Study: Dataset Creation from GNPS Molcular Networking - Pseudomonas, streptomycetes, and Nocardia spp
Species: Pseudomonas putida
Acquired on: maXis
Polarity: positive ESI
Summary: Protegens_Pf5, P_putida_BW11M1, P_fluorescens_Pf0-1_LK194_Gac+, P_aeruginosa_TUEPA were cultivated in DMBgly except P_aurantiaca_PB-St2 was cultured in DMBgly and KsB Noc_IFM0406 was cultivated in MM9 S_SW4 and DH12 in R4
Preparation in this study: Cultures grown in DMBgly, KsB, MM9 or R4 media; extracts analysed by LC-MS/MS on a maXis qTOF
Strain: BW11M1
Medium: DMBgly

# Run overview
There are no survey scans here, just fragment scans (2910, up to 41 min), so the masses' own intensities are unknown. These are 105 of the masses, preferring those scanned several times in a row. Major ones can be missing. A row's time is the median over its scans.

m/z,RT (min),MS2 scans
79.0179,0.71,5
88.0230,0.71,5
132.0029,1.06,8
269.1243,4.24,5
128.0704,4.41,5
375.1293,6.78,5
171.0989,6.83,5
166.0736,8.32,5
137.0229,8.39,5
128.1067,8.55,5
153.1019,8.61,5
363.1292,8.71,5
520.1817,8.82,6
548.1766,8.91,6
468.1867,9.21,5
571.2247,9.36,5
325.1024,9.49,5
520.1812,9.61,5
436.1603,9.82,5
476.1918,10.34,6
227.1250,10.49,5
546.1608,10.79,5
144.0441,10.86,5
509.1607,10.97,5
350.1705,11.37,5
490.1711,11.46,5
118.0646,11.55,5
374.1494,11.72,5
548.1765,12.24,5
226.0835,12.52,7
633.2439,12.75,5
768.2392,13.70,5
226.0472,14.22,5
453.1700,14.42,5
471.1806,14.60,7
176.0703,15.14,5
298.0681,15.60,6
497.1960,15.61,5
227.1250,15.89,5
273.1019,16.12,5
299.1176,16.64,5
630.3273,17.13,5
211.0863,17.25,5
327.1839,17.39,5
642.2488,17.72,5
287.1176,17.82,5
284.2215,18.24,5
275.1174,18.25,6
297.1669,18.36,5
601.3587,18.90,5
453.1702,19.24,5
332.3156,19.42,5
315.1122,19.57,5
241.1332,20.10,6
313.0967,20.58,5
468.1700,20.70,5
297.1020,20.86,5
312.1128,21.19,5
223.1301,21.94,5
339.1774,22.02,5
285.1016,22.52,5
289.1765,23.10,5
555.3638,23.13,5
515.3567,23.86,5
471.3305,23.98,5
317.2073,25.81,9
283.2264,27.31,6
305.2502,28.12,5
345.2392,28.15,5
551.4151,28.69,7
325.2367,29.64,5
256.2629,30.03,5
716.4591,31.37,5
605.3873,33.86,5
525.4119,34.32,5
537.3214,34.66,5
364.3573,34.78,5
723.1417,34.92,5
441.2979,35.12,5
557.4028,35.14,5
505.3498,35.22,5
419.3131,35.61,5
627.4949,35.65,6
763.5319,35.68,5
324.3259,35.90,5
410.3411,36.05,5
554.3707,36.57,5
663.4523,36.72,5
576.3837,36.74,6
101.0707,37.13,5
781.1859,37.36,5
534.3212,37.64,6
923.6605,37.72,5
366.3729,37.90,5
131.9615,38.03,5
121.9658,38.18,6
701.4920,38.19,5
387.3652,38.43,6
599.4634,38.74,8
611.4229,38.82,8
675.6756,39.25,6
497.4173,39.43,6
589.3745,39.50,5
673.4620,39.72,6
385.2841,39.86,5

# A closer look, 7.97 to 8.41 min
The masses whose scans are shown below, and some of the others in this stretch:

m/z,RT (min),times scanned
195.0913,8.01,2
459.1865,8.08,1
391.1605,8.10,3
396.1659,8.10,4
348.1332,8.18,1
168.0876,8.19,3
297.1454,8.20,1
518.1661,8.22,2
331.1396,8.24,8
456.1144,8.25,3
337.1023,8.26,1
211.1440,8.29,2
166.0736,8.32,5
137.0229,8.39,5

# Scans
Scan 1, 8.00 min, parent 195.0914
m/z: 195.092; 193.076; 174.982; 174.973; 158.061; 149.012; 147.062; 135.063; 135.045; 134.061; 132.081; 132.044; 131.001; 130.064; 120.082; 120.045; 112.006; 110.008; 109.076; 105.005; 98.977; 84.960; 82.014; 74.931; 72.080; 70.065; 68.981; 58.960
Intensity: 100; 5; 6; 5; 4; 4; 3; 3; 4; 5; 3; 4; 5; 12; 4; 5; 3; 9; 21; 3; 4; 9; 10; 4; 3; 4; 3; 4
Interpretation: Best ion formula, uncertain: C13H11N2+.

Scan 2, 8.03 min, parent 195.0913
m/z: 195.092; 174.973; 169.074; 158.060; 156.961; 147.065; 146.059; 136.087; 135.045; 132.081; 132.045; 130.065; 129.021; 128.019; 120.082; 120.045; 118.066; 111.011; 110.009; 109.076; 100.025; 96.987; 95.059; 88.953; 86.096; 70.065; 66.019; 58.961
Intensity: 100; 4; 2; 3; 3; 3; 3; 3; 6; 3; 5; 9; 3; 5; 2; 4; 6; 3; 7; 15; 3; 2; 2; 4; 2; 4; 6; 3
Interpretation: Best ion formula, uncertain: C13H11N2+.

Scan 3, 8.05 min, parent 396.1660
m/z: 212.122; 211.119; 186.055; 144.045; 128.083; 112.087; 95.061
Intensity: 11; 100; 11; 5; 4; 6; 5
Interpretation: Best ion formula, uncertain: C20H22N5O4+. (p = 0.58).
Peak assignments: 95.061: C5H7N2+; 112.087: C5H10N3+; 144.045: C9H6NO+; 186.055: C11H8NO2+; 211.119: C9H15N4O2+

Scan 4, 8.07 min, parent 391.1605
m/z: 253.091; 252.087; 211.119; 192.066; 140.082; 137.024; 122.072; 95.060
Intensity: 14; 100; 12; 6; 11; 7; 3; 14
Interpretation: Formula candidates: C18H23N4O6+ 0.71. If right, neutral C18H22N4O6, [M+H]+. Assuming C18H23N4O6+: assigned ions: 252.087 C12H14NO5+, 211.119 C9H15N4O2+, 192.066 C10H10NO3+, 140.082 C6H10N3O+, 137.024 C7H5O3+, 95.060 C5H7N2+.

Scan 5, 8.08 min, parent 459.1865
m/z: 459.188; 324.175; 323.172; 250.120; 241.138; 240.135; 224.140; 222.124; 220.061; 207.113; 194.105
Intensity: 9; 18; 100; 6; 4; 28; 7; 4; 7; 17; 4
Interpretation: Best ion formula, uncertain: C22H27N4O7+. (p = 0.51).
Peak assignments: 207.113: C11H15N2O2+; 220.061: C11H10NO4+; 224.140: C11H18N3O2+; 240.135: C11H18N3O3+; 250.120: C12H16N3O3+; 323.172: C15H23N4O4+; 459.188: C22H27N4O7+ precursor

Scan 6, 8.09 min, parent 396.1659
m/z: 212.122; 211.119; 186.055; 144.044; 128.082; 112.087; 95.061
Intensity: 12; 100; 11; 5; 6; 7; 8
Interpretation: Best ion formula, uncertain: C20H22N5O4+. (p = 0.58).
Peak assignments: 95.061: C5H7N2+; 112.087: C5H10N3+; 128.082: C5H10N3O+; 144.044: C9H6NO+; 186.055: C11H8NO2+; 211.119: C9H15N4O2+

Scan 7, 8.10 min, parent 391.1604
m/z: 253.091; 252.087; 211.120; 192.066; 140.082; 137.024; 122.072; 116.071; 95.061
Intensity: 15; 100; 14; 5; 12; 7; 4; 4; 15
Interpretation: Formula candidates: C18H23N4O6+ 0.72. If right, neutral C18H22N4O6, [M+H]+. Assuming C18H23N4O6+: assigned ions: 252.087 C12H14NO5+, 211.120 C9H15N4O2+, 192.066 C10H10NO3+, 140.082 C6H10N3O+, 137.024 C7H5O3+, 122.072 C6H8N3+, 95.061 C5H7N2+.

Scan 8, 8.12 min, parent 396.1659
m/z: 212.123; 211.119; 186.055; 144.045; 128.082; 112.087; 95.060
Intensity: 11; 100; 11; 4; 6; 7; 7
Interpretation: Best ion formula, uncertain: C20H22N5O4+. (p = 0.58).
Peak assignments: 95.060: C5H7N2+; 112.087: C5H10N3+; 128.082: C5H10N3O+; 144.045: C9H6NO+; 186.055: C11H8NO2+; 211.119: C9H15N4O2+

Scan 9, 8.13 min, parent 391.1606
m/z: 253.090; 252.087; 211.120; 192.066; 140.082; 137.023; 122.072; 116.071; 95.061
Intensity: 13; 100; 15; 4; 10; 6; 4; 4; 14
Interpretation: Formula candidates: C18H23N4O6+ 0.72. If right, neutral C18H22N4O6, [M+H]+. Assuming C18H23N4O6+: peaks explained: 252.087 C12H14NO5+, 211.120 C9H15N4O2+, 192.066 C10H10NO3+, 140.082 C6H10N3O+, 137.023 C7H5O3+, 122.072 C6H8N3+, 95.061 C5H7N2+.

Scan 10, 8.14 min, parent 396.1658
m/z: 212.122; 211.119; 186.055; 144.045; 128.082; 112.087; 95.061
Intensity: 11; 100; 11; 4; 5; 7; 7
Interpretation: Best ion formula, uncertain: C20H22N5O4+. (p = 0.58).
Peak assignments: 95.061: C5H7N2+; 112.087: C5H10N3+; 128.082: C5H10N3O+; 144.045: C9H6NO+; 186.055: C11H8NO2+; 211.119: C9H15N4O2+

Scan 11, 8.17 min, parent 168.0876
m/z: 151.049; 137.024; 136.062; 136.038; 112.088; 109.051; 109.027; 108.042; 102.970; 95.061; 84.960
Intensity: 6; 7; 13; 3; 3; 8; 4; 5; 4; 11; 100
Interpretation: Mass differences fit CH4O to 136.062. By mass alone: 136.062 C5H6N5+, 109.051 C4H5N4+, 95.061 C5H7N2+.

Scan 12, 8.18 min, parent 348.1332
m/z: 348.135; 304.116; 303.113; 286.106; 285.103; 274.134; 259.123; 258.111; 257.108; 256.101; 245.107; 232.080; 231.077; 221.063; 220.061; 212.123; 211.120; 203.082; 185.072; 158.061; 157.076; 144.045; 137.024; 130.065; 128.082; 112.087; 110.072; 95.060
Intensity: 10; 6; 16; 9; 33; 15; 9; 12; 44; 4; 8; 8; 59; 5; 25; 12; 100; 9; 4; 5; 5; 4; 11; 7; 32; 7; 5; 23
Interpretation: Mass differences fit CH3NO to 303.113, C2H2O3 to 274.134. By mass alone: 128.082 C5H10N3O+, 112.087 C5H10N3+, 95.060 C5H7N2+.

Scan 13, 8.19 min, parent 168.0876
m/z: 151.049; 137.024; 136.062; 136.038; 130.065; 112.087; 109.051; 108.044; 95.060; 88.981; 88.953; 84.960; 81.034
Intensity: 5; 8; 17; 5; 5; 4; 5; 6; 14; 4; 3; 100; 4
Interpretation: Mass differences fit CH4O to 136.062. By mass alone: 136.062 C5H6N5+, 95.060 C5H7N2+. Possible markers: 136.062 (protonated adenine).

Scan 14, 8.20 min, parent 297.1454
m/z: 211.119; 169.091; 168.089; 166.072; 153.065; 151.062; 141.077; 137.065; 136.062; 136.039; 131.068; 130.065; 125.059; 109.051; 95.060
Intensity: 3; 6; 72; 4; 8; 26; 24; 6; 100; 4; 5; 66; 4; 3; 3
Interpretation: By mass alone: 168.089 C6H10N5O+, 151.062 C6H7N4O+, 141.077 C5H9N4O+, 136.062 C5H6N5+, 130.065 C9H8N+. Possible markers: 136.062 (protonated adenine), 130.065 (indole methylene). Formula candidates: C15H17N6O+ 0.43.

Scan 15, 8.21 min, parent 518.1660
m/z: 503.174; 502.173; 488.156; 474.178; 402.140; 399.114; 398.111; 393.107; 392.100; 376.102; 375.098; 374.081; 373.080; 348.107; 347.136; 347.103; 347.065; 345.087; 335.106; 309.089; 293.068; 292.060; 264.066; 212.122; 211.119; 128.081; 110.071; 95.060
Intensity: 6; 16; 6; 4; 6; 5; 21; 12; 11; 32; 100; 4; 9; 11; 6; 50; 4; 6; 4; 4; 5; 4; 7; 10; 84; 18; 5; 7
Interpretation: By mass alone: 128.081 C5H10N3O+, 95.060 C5H7N2+.

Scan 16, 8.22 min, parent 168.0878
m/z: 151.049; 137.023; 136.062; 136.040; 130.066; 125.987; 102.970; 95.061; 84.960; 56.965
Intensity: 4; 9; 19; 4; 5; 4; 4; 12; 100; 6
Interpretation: Mass differences fit CH4O to 136.062. By mass alone: 136.062 C5H6N5+, 95.061 C5H7N2+. Possible markers: 136.062 (protonated adenine).

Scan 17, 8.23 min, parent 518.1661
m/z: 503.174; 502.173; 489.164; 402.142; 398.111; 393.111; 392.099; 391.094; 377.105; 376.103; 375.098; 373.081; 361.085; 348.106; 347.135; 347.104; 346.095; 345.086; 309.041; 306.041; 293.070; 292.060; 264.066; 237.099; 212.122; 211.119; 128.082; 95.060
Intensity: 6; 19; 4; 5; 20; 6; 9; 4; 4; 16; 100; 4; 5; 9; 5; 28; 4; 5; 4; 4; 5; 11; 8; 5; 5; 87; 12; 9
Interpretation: By mass alone: 128.082 C5H10N3O+, 95.060 C5H7N2+. Formula candidates: C26H24N5O7+ 0.08.

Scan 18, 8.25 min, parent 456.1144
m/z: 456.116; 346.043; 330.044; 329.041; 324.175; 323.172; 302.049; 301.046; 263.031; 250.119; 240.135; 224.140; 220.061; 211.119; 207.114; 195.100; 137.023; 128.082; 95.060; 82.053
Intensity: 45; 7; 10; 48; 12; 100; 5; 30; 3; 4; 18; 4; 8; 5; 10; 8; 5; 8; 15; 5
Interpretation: By mass alone: 128.082 C5H10N3O+, 95.060 C5H7N2+.

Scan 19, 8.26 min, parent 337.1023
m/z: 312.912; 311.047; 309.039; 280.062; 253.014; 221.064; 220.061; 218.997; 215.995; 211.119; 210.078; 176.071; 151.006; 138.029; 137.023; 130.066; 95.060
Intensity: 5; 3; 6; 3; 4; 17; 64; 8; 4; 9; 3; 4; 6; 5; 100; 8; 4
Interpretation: Best ion formula, uncertain: C15H17N2O7+. (p = 0.59).
Peak assignments: 130.066: C9H8N+; 137.023: C7H5O3+; 220.061: C11H10NO4+

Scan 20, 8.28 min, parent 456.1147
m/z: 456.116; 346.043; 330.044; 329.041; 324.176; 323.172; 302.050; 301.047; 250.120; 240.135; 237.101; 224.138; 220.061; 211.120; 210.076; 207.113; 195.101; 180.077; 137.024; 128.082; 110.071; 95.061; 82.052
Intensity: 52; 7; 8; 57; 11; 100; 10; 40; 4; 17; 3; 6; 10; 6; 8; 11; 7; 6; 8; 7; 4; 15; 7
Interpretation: By mass alone: 128.082 C5H10N3O+, 95.061 C5H7N2+.

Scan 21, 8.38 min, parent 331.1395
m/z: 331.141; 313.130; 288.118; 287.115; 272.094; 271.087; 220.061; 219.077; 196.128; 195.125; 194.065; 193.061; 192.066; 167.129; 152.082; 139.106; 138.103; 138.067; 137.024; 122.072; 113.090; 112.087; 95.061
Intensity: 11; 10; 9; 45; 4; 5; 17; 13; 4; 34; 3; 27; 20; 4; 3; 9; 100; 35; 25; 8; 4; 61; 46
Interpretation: Likely formula C16H18N4O4 ([M+H]+, ion C16H19N4O4+). (p = 0.92). Class: Carboxylic acids and derivatives.
Candidates for C16H18N4O4 [M+H]+, with the chance of each: CC1OC(c2cccc(O)c2O)=NC1C(=O)NCCc1cnc[nH]1 (0.15); something else (0.85)
Peak assignments: 95.061: C5H7N2+; 112.087: C5H10N3+; 122.072: C6H8N3+; 137.024: C7H5O3+; 138.067: C6H8N3O+; 138.103: C7H12N3+; 192.066: C10H10NO3+; 193.061: C9H9N2O3+; 195.125: C9H15N4O+; 219.077: C11H11N2O3+; 220.061: C11H10NO4+; 287.115: C14H15N4O3+ (loss of C2H4O); 313.130: C16H17N4O3+ (loss of H2O); 331.141: C16H19N4O4+ precursor

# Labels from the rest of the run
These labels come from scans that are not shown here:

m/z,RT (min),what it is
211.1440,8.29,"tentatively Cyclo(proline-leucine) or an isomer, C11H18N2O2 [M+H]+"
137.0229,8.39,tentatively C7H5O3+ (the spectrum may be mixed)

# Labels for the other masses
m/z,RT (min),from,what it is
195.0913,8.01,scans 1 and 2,tentatively C13H11N2+
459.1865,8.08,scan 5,tentatively C22H27N4O7+
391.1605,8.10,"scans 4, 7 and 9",no label
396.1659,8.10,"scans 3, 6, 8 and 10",tentatively C20H22N5O4+
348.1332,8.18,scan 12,no label
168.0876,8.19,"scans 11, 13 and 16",no label
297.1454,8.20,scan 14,no label
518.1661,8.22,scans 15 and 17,no label
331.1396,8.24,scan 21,probably C16H18N4O4 [M+H]+
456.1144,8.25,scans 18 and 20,no label
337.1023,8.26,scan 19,tentatively C15H17N2O7+
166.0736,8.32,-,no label